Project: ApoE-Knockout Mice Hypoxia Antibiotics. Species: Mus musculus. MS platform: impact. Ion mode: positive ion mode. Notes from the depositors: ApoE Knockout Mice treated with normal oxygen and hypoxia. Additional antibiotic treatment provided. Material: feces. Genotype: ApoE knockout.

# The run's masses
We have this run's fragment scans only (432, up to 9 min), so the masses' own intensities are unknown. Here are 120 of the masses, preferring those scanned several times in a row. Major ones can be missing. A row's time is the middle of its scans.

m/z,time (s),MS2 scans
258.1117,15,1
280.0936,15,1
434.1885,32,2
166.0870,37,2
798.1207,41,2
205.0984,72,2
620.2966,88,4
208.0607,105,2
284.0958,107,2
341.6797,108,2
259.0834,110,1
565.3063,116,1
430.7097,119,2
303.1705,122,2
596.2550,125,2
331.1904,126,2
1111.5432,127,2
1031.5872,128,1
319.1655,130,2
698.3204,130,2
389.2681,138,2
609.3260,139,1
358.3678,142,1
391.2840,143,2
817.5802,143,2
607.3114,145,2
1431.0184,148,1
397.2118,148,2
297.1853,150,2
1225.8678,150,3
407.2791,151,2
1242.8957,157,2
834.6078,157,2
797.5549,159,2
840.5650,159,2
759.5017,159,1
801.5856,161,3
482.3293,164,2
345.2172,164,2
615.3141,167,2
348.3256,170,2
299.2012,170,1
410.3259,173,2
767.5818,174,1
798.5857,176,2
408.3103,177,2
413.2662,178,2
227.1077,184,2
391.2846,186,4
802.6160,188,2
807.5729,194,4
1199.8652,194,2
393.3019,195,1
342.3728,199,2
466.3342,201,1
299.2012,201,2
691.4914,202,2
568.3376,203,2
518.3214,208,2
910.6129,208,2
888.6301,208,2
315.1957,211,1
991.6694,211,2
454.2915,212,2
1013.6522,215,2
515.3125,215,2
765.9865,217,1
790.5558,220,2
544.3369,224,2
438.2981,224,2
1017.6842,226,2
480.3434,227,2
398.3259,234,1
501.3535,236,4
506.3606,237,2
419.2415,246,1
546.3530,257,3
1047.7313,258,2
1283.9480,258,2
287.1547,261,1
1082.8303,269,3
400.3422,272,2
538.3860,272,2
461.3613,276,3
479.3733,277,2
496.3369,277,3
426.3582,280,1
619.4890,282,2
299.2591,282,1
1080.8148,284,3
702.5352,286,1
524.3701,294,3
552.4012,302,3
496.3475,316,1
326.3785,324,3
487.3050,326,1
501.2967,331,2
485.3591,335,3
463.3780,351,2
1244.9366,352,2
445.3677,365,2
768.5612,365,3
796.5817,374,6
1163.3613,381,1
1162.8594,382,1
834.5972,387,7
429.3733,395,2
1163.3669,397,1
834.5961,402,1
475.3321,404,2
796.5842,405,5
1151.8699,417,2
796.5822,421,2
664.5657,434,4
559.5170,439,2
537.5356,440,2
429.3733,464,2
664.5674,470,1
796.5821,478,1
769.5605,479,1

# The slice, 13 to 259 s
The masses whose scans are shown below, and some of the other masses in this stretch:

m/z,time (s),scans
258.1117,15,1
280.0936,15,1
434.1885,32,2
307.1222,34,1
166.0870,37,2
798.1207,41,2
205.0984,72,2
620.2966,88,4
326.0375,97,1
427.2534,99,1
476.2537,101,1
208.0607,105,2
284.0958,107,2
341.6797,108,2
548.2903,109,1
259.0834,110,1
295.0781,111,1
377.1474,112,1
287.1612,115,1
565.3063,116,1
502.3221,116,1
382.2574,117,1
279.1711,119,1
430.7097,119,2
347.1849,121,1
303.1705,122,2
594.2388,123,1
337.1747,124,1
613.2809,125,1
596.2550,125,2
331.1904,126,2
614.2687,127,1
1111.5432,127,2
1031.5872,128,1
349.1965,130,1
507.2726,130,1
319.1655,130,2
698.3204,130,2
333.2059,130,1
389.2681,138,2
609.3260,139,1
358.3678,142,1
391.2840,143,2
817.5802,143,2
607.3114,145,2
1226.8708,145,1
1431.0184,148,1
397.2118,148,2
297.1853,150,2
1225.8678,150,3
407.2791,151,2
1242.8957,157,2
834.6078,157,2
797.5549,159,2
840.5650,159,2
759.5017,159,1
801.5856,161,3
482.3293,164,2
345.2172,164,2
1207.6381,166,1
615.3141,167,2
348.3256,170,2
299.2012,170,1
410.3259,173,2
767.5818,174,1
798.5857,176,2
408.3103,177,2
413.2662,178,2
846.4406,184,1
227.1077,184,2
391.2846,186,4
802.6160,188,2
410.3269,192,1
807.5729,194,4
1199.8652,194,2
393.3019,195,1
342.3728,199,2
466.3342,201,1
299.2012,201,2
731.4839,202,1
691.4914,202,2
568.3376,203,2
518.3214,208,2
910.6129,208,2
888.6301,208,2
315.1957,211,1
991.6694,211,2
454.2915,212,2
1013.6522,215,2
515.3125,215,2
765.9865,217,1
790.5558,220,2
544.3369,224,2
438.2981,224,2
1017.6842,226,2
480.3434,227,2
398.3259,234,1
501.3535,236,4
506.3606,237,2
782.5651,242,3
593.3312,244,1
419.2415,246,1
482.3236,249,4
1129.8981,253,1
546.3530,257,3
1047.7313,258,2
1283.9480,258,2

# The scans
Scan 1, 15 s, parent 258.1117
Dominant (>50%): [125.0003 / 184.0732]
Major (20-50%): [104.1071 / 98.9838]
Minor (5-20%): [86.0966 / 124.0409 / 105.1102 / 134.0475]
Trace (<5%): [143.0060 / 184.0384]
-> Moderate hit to Glycero-3-phosphocholine, C[N+](C)(C)CCOP(=O)([O-])OCC(O)CO; C8H20NO6P as [M+H]+. The formula is firmer than the structure. Ambiguous: LPE O-3:0 (CCCOCC(O)COP(=O)(O)OCCN) fits too.
Annotated peaks: 86.0966 C5H12N+; 98.9838 H4O4P+; 104.1071 C5H14NO+; 125.0003 C2H6O4P+; 184.0732 C5H15NO4P+

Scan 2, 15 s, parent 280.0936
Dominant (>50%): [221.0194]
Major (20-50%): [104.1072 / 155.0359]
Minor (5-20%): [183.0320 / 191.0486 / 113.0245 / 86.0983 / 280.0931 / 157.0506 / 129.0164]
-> Comes out with scan 1, and the two masses fit one molecule, C8H20NO6P, as [M+H]+ there and [M+Na]+ here. Tentatively Glycero-3-phosphocholine, C[N+](C)(C)CCOP(=O)([O-])OCC(O)CO (C8H20NO6P, [M+Na]+). (p = 0.58).
Annotated peaks: 86.0983 C5H12N+; 104.1072 C5H14NO+; 113.0245 C5H5O3+; 191.0486 C7H12O4P+; 221.0194 C5H11NaO6P+; 280.0931 precursor
Structure candidates for C8H20NO6P [M+Na]+, most likely first: Glycero-3-phosphocholine, C[N+](C)(C)CCOP(=O)([O-])OCC(O)CO: 0.58; beta-glycerylphosphocholine, C[N+](C)(C)CCOP(=O)([O-])OC(CO)CO: 0.09; none of these: 0.33

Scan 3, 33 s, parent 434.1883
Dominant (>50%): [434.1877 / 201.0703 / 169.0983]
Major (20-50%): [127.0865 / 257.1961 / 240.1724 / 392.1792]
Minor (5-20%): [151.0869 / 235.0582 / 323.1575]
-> Likely formula C17H31N5O4S2 ([M+H]+, ion C17H32N5O4S2+). A better scan would help confirm this. (p = 0.78).
Annotated peaks: 127.0865 C6H11N2O+; 151.0869 C8H11N2O+; 169.0983 C8H13N2O2+; 240.1724 C12H22N3O2+; 392.1792 C15H30N5O3S2+; 434.1877 precursor

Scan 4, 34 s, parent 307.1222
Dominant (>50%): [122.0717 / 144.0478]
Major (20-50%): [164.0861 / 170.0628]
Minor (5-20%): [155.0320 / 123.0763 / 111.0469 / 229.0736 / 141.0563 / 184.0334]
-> Likely formula C14H18N4O2S ([M+H]+, ion C14H19N4O2S+). A better scan would help confirm this. (p = 0.72).
Annotated peaks: 122.0717 C6H8N3+; 144.0478 C6H10NOS+; 164.0861 C5H14N3OS+; 170.0628 C8H12NOS+; 229.0736 C11H9N4O2+
Structure candidates for C14H19N4O2S [M]+, most likely first: CC(=O)OCCc1sc[n+](Cc2cnc(C)nc2N)c1C: 0.07; CC(=O)Nc1ccc(C[n+]2csc(CCO)c2C)c(N)n1: 0.06; none of these: 0.87

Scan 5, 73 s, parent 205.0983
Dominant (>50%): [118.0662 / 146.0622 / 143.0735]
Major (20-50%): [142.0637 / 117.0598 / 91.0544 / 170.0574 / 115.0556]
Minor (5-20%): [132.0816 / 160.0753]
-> Likely formula C11H12N2O2 ([M+H]+, ion C11H13N2O2+). A better scan would help confirm this. (p = 0.92).
Annotated peaks: 91.0544 C7H7+; 115.0556 C9H7+; 118.0662 C8H8N+; 132.0816 C9H10N+; 160.0753 C10H10NO+

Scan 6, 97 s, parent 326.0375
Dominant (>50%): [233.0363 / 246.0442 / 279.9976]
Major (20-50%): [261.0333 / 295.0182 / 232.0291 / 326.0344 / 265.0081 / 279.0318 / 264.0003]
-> [M+H]+ of C11H11N5O3S2, probably Urothion, CSc1c(C(O)CO)sc2nc3nc(N)[nH]c(=O)c3nc12. (p = 0.74).
Annotated peaks: 232.0291 C9H6N5OS+; 246.0442 C10H8N5OS+; 264.0003 C9H6N5OS2+ (piece *c1sc2nc3nc(N)[nH]c(=O)c3nc2c1SC); 279.9976 C9H6N5O2S2+
Structure candidates for C11H11N5O3S2 [M+H]+, most likely first: Urothion, CSc1c(C(O)CO)sc2nc3nc(N)[nH]c(=O)c3nc12: 0.74; none of these: 0.26

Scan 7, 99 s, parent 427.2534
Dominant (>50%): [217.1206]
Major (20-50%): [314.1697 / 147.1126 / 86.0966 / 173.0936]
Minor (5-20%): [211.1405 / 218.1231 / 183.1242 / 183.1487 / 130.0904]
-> Best ion formula, uncertain: C20H35N4O6+. A better scan would help confirm this. (p = 0.73).
Annotated peaks: 86.0966 C5H12N+; 147.1126 C6H15N2O2+; 173.0936 C7H13N2O3+; 183.1242 C8H15N4O+; 183.1487 C10H19N2O+; 211.1405 C6H19N4O4+; 217.1206 C9H17N2O4+; 314.1697 C14H24N3O5+

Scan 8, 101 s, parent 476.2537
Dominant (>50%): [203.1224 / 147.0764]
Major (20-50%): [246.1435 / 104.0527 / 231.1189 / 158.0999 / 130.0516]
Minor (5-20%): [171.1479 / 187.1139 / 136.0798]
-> Formula: undetermined. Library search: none.

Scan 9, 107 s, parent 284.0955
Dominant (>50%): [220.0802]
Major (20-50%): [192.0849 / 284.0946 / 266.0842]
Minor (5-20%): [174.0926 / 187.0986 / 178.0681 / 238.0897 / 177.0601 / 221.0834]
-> Likely formula C13H17NO4S ([M+H]+, ion C13H18NO4S+). (p = 0.89).
Annotated peaks: 174.0926 C11H12NO+; 177.0601 C7H13O3S+; 178.0681 C10H12NS+; 187.0986 C9H15O4+; 192.0849 C11H14NS+; 220.0802 C12H14NOS+; 238.0897 C12H16NO2S+; 266.0842 C13H16NO3S+; 284.0946 precursor

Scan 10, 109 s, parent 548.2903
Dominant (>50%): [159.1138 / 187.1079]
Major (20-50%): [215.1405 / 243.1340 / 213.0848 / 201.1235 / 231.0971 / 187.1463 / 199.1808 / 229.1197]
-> Likely formula C23H41N5O10 ([M+H]+, ion C23H42N5O10+). A better scan would help confirm this. (p = 0.87).
Annotated peaks: 159.1138 C7H15N2O2+; 187.1079 C8H15N2O3+; 187.1463 C9H19N2O2+; 199.1808 C11H23N2O+; 201.1235 C9H17N2O3+; 215.1405 C10H19N2O3+; 229.1197 C10H17N2O4+; 231.0971 C9H15N2O5+; 243.1340 C11H19N2O4+
Structure candidates for C23H41N5O10 [M+H]+, most likely first: CC(C)CC(NC(=O)C(NC(=O)C(N)CO)C(C)C)C(=O)NC(CCC(=O)O)C(=O)NC(C(=O)O)C(C)O (in silico): 0.11; none of these: 0.89

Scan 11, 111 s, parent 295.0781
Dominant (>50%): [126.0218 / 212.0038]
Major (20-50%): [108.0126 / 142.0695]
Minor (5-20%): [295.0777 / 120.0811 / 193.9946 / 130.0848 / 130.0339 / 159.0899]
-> Likely formula C10H18N2O4S2 ([M+H]+, ion C10H19N2O4S2+). A better scan would help confirm this. (p = 0.75).
Annotated peaks: 108.0126 C2H6NO2S+; 120.0811 C8H10N+; 126.0218 C2H8NO3S+; 130.0339 C5H8NOS+; 142.0695 C7H12NS+; 193.9946 C5H8NO3S2+; 212.0038 C5H10NO4S2+; 295.0777 precursor
Structure candidates for C10H18N2O4S2 [M+H]+, most likely first: CCC(C)C1=NC(C(=O)NCCS(=O)(=O)O)CS1: 0.34; none of these: 0.66

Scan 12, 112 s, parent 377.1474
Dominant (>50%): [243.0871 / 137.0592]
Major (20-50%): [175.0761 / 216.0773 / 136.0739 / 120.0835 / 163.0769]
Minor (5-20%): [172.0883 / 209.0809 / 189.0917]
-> Tentatively Riboflavin, Cc1cc2nc3c(=O)[nH]c(=O)nc-3n(CC(O)C(O)C(O)CO)c2cc1C (C17H20N4O6, [M+H]+). (p = 0.58).
Annotated peaks: 137.0592 C8H9O2+; 163.0769 C10H11O2+; 172.0883 C10H10N3+; 175.0761 C11H11O2+; 189.0917 C12H13O2+; 216.0773 C11H10N3O2+
Structure candidates for C17H20N4O6 [M+H]+, most likely first: Riboflavin, Cc1cc2nc3c(=O)[nH]c(=O)nc-3n(CC(O)C(O)C(O)CO)c2cc1C: 0.58; none of these: 0.42

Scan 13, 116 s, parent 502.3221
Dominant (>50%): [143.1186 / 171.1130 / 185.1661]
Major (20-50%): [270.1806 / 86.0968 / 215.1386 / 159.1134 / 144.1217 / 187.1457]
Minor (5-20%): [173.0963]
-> Likely formula C23H43N5O7 ([M+H]+, ion C23H44N5O7+). (p = 0.71).
Annotated peaks: 86.0968 C5H12N+; 143.1186 C7H15N2O+; 159.1134 C7H15N2O2+; 171.1130 C8H15N2O2+; 173.0963 C12H13O+; 185.1661 C10H21N2O+; 187.1457 C9H19N2O2+; 215.1386 C10H19N2O3+

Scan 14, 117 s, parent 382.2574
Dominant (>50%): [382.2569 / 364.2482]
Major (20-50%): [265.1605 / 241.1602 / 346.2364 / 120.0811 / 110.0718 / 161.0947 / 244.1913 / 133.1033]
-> Best ion formula, uncertain: C21H36NO5+. (p = 0.77).
Annotated peaks: 120.0811 C8H10N+; 244.1913 C13H26NO3+; 265.1605 C19H21O+; 346.2364 C21H32NO3+; 364.2482 C21H34NO4+; 382.2569 precursor

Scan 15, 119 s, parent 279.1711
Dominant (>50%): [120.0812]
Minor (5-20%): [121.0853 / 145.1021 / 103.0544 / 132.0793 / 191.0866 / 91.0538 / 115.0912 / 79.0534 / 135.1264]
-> Likely formula C15H22N2O3 ([M+H]+, ion C15H23N2O3+). (p = 0.80).
Annotated peaks: 79.0534 C6H7+; 91.0538 C7H7+; 103.0544 C8H7+; 120.0812 C8H10N+; 145.1021 C11H13+

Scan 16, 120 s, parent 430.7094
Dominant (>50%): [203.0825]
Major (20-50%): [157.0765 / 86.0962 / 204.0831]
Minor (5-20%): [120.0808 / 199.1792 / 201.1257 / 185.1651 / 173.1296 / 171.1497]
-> Fragments with one fitting formula: 86.0962 C5H12N+. Formula: undetermined. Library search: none.

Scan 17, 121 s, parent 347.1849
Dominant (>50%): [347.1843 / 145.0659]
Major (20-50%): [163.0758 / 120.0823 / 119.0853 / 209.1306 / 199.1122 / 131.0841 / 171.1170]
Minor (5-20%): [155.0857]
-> Formula: undetermined. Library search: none.

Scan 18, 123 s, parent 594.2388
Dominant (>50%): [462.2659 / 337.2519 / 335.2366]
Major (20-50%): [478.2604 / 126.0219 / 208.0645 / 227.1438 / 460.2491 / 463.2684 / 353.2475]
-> Best ion formula, uncertain: C26H44NO10S2+. (p = 0.64).
Annotated peaks: 126.0219 C2H8NO3S+; 208.0645 C7H14NO4S+; 227.1438 C16H19O+; 335.2366 C24H31O+; 337.2519 C24H33O+; 353.2475 C24H33O2+

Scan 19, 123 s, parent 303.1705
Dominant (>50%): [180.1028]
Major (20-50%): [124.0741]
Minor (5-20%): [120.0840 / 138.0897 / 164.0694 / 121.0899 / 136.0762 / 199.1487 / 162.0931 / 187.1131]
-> Likely formula C17H22N2O3 ([M+H]+, ion C17H23N2O3+). A better scan would help confirm this. (p = 0.77).
Annotated peaks: 136.0762 C8H10NO+; 162.0931 C10H12NO+; 164.0694 C9H10NO2+; 180.1028 C10H14NO2+; 187.1131 C13H15O+; 199.1487 C15H19+

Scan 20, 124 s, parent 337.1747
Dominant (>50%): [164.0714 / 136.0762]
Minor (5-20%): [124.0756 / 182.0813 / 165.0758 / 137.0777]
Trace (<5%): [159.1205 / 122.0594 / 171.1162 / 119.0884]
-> Best ion formula, uncertain: C17H25N2O5+. (p = 0.54).
Annotated peaks: 122.0594 C7H8NO+; 124.0756 C7H10NO+; 136.0762 C8H10NO+; 164.0714 C9H10NO2+; 182.0813 C9H12NO3+

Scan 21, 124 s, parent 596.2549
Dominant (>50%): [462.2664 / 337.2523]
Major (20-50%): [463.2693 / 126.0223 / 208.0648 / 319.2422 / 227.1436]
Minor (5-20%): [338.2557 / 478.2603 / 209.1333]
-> [M+H]+ of C26H45NO10S2; a weak lead is 3-Sulfocholyltaurine, CC(CCC(=O)NCCS(=O)(=O)O)C1CCC2C3C(O)CC4CC(OS(=O)(=O)O)CCC4(C)C3CC(O)C12C or something close to it. (p = 0.52).
Annotated peaks: 126.0223 C2H8NO3S+; 208.0648 C7H14NO4S+; 209.1333 C16H17+; 227.1436 C16H19O+; 319.2422 C24H31+; 337.2523 C24H33O+
Structure candidates for C26H45NO10S2 [M+H]+, most likely first: 3-Sulfocholyltaurine, CC(CCC(=O)NCCS(=O)(=O)O)C1CCC2C3C(O)CC4CC(OS(=O)(=O)O)CCC4(C)C3CC(O)C12C: 0.40; CC(CCC(=O)NCCS(=O)(=O)O)C1CCC2C3C(OS(=O)(=O)O)CC4CC(O)CCC4(C)C3CC(O)C12C: 0.13; CC(CCC(=O)NCCS(=O)(=O)O)C1CCC2C3C(OS(=O)(=O)O)C(O)C4CC(O)CCC4(C)C3CCC12C: 0.06; none of these: 0.41

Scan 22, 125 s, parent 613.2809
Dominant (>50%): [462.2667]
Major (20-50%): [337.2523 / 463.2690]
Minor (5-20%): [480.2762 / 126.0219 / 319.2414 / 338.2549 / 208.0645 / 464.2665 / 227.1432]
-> Comes out with scan 21, and the two masses fit one molecule, C26H45NO10S2, as [M+H]+ there and [M+NH4]+ here. [M+NH4]+ of C26H45NO10S2; a weak lead is 3-Sulfocholyltaurine, CC(CCC(=O)NCCS(=O)(=O)O)C1CCC2C3C(O)CC4CC(OS(=O)(=O)O)CCC4(C)C3CC(O)C12C or something close to it. (p = 0.52).
Annotated peaks: 126.0219 C2H8NO3S+; 208.0645 C7H14NO4S+; 227.1432 C16H19O+
Structure candidates for C26H45NO10S2 [M+NH4]+, most likely first: 3-Sulfocholyltaurine, CC(CCC(=O)NCCS(=O)(=O)O)C1CCC2C3C(O)CC4CC(OS(=O)(=O)O)CCC4(C)C3CC(O)C12C: 0.28; CC(CCC(=O)NCCS(=O)(=O)O)C1CCC2C3C(OS(=O)(=O)O)CC4CC(O)CCC4(C)C3CC(O)C12C: 0.14; CC(CCC(=O)NCCS(=O)(=O)O)C1CCC2C3C(O)CC4CC(O)CCC4(C)C3CC(OS(=O)(=O)O)C12C (in silico): 0.03; none of these: 0.55

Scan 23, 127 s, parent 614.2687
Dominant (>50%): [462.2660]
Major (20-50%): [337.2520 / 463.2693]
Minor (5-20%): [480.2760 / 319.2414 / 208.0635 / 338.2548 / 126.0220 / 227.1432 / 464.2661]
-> Best ion formula, uncertain: C26H48NO11S2+. This ion alone may not settle the call. (p = 0.78).
Annotated peaks: 126.0220 C2H8NO3S+; 208.0635 C7H14NO4S+; 227.1432 C16H19O+; 319.2414 C24H31+; 337.2520 C24H33O+

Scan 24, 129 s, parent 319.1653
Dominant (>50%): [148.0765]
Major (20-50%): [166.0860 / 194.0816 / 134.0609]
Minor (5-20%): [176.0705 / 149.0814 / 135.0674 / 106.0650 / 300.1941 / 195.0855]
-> Likely formula C17H22N2O4 ([M+H]+, ion C17H23N2O4+). (p = 0.86).
Annotated peaks: 106.0650 C7H8N+; 134.0609 C8H8NO+; 148.0765 C9H10NO+; 166.0860 C9H12NO2+; 176.0705 C10H10NO2+; 194.0816 C10H12NO3+

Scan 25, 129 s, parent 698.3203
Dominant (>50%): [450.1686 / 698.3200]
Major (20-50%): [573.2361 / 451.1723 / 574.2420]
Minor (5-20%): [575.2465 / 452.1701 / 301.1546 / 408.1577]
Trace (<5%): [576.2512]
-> Likely formula C35H47N5O8S ([M+H]+, ion C35H48N5O8S+). (p = 0.74).
Annotated peaks: 452.1701 C25H26NO7+; 698.3200 precursor
Structure candidates for C35H47N5O8S [M+H]+, most likely first: C=CC1=C(C)C(Cc2[nH]c(Cc3[nH]c(CC4NC(=O)C(CC)=C4C)c(C)c3CCC(=O)O)c(CCC(=O)NCCS(=O)(=O)O)c2C)NC1=O (in silico): 0.15; none of these: 0.85

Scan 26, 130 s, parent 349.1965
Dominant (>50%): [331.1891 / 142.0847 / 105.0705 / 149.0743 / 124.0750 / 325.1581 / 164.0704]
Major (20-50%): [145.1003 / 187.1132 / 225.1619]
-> Mass differences fit H2O to 331.1891. Fragments with one fitting formula: 105.0705 C8H9+. Formula: undetermined. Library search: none.

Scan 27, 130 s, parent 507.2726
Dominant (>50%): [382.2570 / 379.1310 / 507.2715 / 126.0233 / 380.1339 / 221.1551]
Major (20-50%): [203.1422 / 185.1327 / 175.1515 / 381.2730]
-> Best ion formula, uncertain: C23H43N2O8S+. (p = 0.69).
Annotated peaks: 126.0233 C2H8NO3S+; 175.1515 C10H23S+; 185.1327 C14H17+; 203.1422 C14H19O+; 221.1551 C14H21O2+; 507.2715 precursor
Structure candidates for C23H42N2O8S [M+H]+, most likely first: C[N+](C)(C)CC(CC(=O)[O-])OC(=O)CCCCCCCC=CCCCC(=O)NCCS(=O)(=O)O (in silico): 0.18; none of these: 0.82

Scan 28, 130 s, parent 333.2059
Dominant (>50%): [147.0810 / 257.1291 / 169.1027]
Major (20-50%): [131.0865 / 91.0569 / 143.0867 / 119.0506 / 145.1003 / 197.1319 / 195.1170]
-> Likely formula C20H28O4 ([M+H]+, ion C20H29O4+). (p = 0.82).
Annotated peaks: 119.0506 C8H7O+; 131.0865 C10H11+; 143.0867 C11H11+; 145.1003 C11H13+; 147.0810 C10H11O+; 169.1027 C13H13+; 197.1319 C15H17+

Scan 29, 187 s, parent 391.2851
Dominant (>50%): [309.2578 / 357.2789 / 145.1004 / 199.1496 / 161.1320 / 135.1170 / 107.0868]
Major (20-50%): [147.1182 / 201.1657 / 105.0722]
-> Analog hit: Deoxycholic acid | CC(CCC(=O)O)C1CCC2C3CCC4CC(O)CCC4(C)C3CC(O)C12C | [M+H-H2O]+ | delta +15.9949 | +O. 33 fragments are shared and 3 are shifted. Ion formula C24H39O4+. The scaffold is a hypothesis.
Annotated peaks: 107.0868 C8H11+; 135.1170 C10H15+; 145.1004 C11H13+; 147.1182 C11H15+; 161.1320 C12H17+; 201.1657 C15H21+

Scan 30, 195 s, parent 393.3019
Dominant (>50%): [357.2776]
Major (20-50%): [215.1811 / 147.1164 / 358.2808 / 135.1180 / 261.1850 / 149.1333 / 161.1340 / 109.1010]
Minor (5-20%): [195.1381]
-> [M+H]+ of C24H40O4; a weak lead is Deoxycholic acid, CC(CCC(=O)O)C1CCC2C3CCC4CC(O)CCC4(C)C3CC(O)C12C or something close to it. (p = 0.68).
Annotated peaks: 109.1010 C8H13+; 135.1180 C10H15+; 147.1164 C11H15+; 149.1333 C11H17+; 161.1340 C12H17+; 195.1381 C12H19O2+; 215.1811 C16H23+; 261.1850 C17H25O2+; 357.2776 C24H37O2+
Structure candidates for C24H40O4 [M+H]+, most likely first: Deoxycholic acid, CC(CCC(=O)O)C1CCC2C3CCC4CC(O)CCC4(C)C3CC(O)C12C: 0.37; Hyodeoxycholic acid, CC(CCC(=O)O)C1CCC2C3CC(O)C4CC(O)CCC4(C)C3CCC12C: 0.11; ChenoDeoxyCholic acid, CC(CCC(=O)O)C1CCC2C3C(O)CC4CC(O)CCC4(C)C3CCC12C: 0.11; CC(CCC(=O)O)C1CCC2C3CCC4CC(O)CCC4(C)C3C(O)CC12C: 0.04; none of these: 0.37

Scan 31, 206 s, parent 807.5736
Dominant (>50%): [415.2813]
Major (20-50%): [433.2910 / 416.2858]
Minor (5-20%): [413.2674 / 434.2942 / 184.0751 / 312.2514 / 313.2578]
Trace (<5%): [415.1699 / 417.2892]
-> Elutes with scan 30, and together they fit one molecule, C24H40O4, as [M+H]+ there and [2M+Na]+ here. The ion is then C48H80NaO8+.

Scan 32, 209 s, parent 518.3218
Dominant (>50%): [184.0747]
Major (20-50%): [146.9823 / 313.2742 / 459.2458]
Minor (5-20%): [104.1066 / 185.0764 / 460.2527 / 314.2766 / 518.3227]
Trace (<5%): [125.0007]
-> Ion formula C24H50NNaO7P+; adduct and structure open. (p = 1.00).
Annotated peaks: 104.1066 C5H14NO+; 146.9823 C2H5NaO4P+; 313.2742 C19H37O3+; 459.2458 C21H41NaO7P+; 518.3227 precursor

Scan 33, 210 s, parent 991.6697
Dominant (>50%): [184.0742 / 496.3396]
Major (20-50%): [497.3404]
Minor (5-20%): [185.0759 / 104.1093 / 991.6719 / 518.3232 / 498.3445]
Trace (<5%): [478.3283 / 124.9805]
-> Ion formula C48H101N2O14P2+; adduct and structure open. (p = 0.98).
Annotated peaks: 184.0742 C5H15NO4P+; 991.6719 precursor

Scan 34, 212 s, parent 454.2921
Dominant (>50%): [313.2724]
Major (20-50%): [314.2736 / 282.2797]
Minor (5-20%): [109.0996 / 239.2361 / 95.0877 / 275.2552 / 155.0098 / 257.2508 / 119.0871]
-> Fragments are those of a lysophosphatidylethanolamine. Mass fits LPE 16:0, C21H44NO7P, as [M+H]+.
Annotated peaks: 119.0871 C9H11+; 155.0098 C3H8O5P+; 239.2361 C16H31O+; 257.2508 C16H33O2+; 282.2797 C18H36NO+; 313.2724 C19H37O3+

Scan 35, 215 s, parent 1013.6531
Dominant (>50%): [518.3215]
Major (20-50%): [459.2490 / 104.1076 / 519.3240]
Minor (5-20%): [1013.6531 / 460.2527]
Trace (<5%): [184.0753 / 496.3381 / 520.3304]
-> Ion formula C48H100N2NaO14P2+; adduct and structure open. (p = 0.99).
Annotated peaks: 104.1076 C5H14NO+; 1013.6531 precursor

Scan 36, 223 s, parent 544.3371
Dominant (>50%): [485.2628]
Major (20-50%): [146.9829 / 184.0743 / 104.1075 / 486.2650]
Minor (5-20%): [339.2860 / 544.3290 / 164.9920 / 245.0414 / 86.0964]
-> Ion formula C26H52NNaO7P+; adduct and structure open. (p = 1.00). Likely class: Glycerophospholipids.
Annotated peaks: 86.0964 C5H12N+; 104.1075 C5H14NO+; 146.9829 C2H5NaO4P+; 164.9920 C2H7NaO5P+; 339.2860 C19H40NaO3+; 485.2628 C23H43NaO7P+

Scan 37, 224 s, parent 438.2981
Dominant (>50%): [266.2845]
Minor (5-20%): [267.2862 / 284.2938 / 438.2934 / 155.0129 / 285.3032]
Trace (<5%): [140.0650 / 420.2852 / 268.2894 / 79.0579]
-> Likely formula C21H44NO6P ([M+H]+, ion C21H45NO6P+). (p = 0.92). Likely class: Glycerophospholipids.
Annotated peaks: 266.2845 C18H36N+; 284.2938 C18H38NO+; 420.2852 C21H43NO5P+

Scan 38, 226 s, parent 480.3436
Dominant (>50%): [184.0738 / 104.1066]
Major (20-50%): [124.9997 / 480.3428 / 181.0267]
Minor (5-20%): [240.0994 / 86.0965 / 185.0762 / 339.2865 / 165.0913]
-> Likely formula C24H50NO6P ([M+H]+, ion C24H51NO6P+). (p = 0.96). Likely class: Glycerophospholipids.
Annotated peaks: 86.0965 C5H12N+; 104.1066 C5H14NO+; 124.9997 C2H6O4P+; 165.0913 C10H13O2+; 181.0267 C5H10O5P+; 184.0738 C5H15NO4P+; 240.0994 C8H19NO5P+; 480.3428 precursor

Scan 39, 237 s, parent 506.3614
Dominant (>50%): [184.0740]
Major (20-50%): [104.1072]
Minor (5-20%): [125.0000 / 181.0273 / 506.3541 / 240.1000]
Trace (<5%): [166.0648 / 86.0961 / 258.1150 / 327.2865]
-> [M+H]+ of LPC O-18:2, C26H52NO6P. (p = 0.91).
Annotated peaks: 86.0961 C5H12N+; 104.1072 C5H14NO+; 125.0000 C2H6O4P+; 184.0740 C5H15NO4P+; 240.1000 C8H19NO5P+

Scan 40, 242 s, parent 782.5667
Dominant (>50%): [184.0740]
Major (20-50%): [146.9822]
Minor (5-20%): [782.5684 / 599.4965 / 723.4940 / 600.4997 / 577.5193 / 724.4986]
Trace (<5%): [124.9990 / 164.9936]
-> Ion formula C42H82NNaO8P+; adduct and structure open. (p = 0.97). Likely class: Glycerophospholipids.
Annotated peaks: 146.9822 C2H5NaO4P+; 600.4997 C36H67NNaO4+; 723.4940 C39H73NaO8P+; 782.5684 precursor

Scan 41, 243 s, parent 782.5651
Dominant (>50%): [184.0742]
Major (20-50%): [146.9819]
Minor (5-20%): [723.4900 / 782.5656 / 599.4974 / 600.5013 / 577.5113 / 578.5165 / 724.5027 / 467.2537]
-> Ion formula C42H82NNaO8P+; adduct and structure open. (p = 0.97).
Annotated peaks: 146.9819 C2H5NaO4P+; 467.2537 C23H41NaO6P+; 600.5013 C36H67NNaO4+; 723.4900 C39H73NaO8P+; 782.5656 precursor

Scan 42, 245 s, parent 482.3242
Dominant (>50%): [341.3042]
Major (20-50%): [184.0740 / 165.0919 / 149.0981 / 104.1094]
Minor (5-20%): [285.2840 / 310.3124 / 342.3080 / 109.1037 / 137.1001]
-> Ion formula C23H49NO7P+; adduct and structure open. This ion alone may not settle the call. (p = 0.92).
Annotated peaks: 149.0981 C10H13O+; 165.0919 C10H13O2+; 184.0740 C5H15NO4P+; 310.3124 C20H40NO+; 341.3042 C21H41O3+

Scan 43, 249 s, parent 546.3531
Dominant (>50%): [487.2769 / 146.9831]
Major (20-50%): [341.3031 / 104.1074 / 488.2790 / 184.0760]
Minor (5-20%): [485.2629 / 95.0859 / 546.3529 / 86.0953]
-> [M+Na]+ of C26H54NO7P. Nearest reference: LPC 18:0; the fit is partial. Branching and the place of the chain on the backbone are not determined.
Annotated peaks: 95.0859 C7H11+; 104.1074 C5H14NO+; 184.0760 C12H10NO+; 341.3031 C21H41O3+; 487.2769 C23H45NaO7P+; 546.3529 precursor

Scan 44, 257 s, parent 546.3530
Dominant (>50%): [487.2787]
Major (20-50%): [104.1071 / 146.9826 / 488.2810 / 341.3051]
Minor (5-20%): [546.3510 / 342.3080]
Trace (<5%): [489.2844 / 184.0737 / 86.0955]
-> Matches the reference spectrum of LPC 18:0: C26H54NO7P, ion [M+Na]+. Branching and the place of the chain on the backbone are not determined.
Annotated peaks: 86.0955 C5H12N+; 104.1071 C5H14NO+; 146.9826 C2H5NaO4P+; 341.3051 C21H41O3+; 487.2787 C23H45NaO7P+; 546.3510 precursor

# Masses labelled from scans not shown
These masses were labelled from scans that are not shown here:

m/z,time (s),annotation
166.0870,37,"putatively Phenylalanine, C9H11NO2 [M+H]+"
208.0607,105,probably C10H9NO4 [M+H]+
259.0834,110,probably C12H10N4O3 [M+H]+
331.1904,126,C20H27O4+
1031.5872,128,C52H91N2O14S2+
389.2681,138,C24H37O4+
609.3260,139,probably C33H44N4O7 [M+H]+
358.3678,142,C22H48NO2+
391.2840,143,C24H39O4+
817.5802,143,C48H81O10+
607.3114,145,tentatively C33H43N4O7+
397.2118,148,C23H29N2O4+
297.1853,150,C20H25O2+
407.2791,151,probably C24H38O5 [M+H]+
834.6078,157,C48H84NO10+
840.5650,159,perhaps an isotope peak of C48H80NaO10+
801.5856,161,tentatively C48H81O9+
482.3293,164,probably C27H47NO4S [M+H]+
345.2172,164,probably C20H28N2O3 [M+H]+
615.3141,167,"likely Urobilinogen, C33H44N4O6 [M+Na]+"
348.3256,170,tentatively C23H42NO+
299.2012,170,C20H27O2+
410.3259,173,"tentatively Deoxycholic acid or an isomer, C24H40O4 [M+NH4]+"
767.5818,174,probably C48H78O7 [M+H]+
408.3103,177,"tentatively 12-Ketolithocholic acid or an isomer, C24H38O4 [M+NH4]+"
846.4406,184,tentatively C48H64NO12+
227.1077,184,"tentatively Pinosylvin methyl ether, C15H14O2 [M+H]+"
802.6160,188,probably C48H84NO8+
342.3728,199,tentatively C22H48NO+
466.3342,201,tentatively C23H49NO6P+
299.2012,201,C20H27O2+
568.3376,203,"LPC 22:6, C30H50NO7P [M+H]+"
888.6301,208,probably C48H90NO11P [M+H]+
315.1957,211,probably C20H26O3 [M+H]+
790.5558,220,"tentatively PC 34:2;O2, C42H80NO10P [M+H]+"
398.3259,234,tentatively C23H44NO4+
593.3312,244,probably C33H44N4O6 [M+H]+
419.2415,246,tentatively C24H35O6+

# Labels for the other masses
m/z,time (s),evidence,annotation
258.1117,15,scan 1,"tentatively Glycero-3-phosphocholine or an isomer, C8H20NO6P [M+H]+"
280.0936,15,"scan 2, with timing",probably [M+Na]+ of the molecule that gives 258.1117 (tentatively Glycero-3-phosphocholine or an isomer)
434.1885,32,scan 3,probably C17H31N5O4S2 [M+H]+
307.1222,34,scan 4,probably C14H18N4O2S [M+H]+
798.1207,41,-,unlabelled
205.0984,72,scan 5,probably C11H12N2O2 [M+H]+
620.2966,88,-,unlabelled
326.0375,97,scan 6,"likely Urothion, C11H11N5O3S2 [M+H]+"
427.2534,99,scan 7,tentatively C20H35N4O6+
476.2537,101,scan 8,unlabelled
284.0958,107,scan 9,probably C13H17NO4S [M+H]+
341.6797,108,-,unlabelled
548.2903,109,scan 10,probably C23H41N5O10 [M+H]+
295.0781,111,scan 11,probably C10H18N2O4S2 [M+H]+
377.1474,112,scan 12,"tentatively Riboflavin, C17H20N4O6 [M+H]+"
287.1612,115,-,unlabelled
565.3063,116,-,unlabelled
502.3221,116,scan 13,probably C23H43N5O7 [M+H]+
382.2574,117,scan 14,tentatively C21H36NO5+
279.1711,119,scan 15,probably C15H22N2O3 [M+H]+
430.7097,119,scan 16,unlabelled
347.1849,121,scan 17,unlabelled
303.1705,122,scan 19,probably C17H22N2O3 [M+H]+
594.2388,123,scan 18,tentatively C26H44NO10S2+
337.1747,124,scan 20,tentatively C17H25N2O5+
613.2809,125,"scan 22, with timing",probably [M+NH4]+ of the molecule that gives 596.2550 (tentatively 3-Sulfocholyltaurine or an isomer)
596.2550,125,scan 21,"tentatively 3-Sulfocholyltaurine or an isomer, C26H45NO10S2 [M+H]+"
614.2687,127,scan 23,tentatively C26H48NO11S2+
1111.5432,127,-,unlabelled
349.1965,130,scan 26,unlabelled
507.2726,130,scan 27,tentatively C23H43N2O8S+
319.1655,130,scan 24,probably C17H22N2O4 [M+H]+
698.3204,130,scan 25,probably C35H47N5O8S [M+H]+
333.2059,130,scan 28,probably C20H28O4 [M+H]+
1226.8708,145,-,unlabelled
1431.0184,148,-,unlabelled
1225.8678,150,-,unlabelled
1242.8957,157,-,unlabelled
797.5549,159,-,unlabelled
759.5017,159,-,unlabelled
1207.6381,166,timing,probably [2M+Na]+ of the molecule that gives 615.3141 (likely Urobilinogen)
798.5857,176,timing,probably [2M+NH4]+ of the molecule that gives 408.3103 (tentatively 12-Ketolithocholic acid or an isomer)
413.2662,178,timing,probably [M+Na]+ of the molecule that gives 408.3103 (tentatively 12-Ketolithocholic acid or an isomer)
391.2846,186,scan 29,C24H39O4+
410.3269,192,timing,probably [M+NH4]+ of the molecule that gives 393.3019 (tentatively Deoxycholic acid or an isomer)
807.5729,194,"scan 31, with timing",probably [2M+Na]+ of the molecule that gives 393.3019 (tentatively Deoxycholic acid or an isomer)
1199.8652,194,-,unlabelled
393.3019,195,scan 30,"tentatively Deoxycholic acid or an isomer, C24H40O4 [M+H]+"
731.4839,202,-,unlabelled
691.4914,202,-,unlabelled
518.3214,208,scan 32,C24H50NNaO7P+
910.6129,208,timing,probably [M+Na]+ of the molecule that gives 888.6301 (C48H90NO11P)
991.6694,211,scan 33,C48H101N2O14P2+
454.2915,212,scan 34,"LPE 16:0, C21H44NO7P [M+H]+"
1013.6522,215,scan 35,C48H100N2NaO14P2+
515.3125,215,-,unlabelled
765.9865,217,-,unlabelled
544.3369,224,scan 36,C26H52NNaO7P+
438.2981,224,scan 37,probably C21H44NO6P [M+H]+
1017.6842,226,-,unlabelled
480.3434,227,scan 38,probably C24H50NO6P [M+H]+
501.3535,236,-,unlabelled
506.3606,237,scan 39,"LPC O-18:2, C26H52NO6P [M+H]+"
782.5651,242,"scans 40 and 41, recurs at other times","C42H82NNaO8P+ (perhaps background, or a peak's tail)"
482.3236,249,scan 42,probably C23H49NO7P+
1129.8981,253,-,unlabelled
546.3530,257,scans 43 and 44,"putatively LPC 18:0, C26H54NO7P [M+Na]+"
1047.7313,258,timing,probably [2M+H]+ of the molecule that gives 546.3530 (putatively LPC 18:0)
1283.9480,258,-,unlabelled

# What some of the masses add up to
- At 15 s, 2 masses probably come from one molecule, tentatively Glycero-3-phosphocholine or an isomer (C8H20NO6P): 258.1117 [M+H]+ and 280.0936 [M+Na]+.
- At 125 s, 2 masses probably come from one molecule, tentatively 3-Sulfocholyltaurine or an isomer (C26H45NO10S2): 596.2550 [M+H]+ and 613.2809 [M+NH4]+.
- At 167 s, 2 masses probably come from one molecule, likely Urobilinogen (C33H44N4O6): 615.3141 [M+Na]+ and 1207.6381 [2M+Na]+.
- At 177 s, 3 masses probably come from one molecule, tentatively 12-Ketolithocholic acid or an isomer (C24H38O4): 408.3103 [M+NH4]+, 413.2662 [M+Na]+ and 798.5857 [2M+NH4]+.
- At 195 s, 3 masses probably come from one molecule, tentatively Deoxycholic acid or an isomer (C24H40O4): 393.3019 [M+H]+, 410.3269 [M+NH4]+ and 807.5729 [2M+Na]+.
- At 208 s, 2 masses probably come from one molecule, C48H90NO11P: 888.6301 [M+H]+ and 910.6129 [M+Na]+.
- At 257 s, 2 masses probably come from one molecule, putatively LPC 18:0 (C26H54NO7P): 546.3530 [M+Na]+ and 1047.7313 [2M+H]+.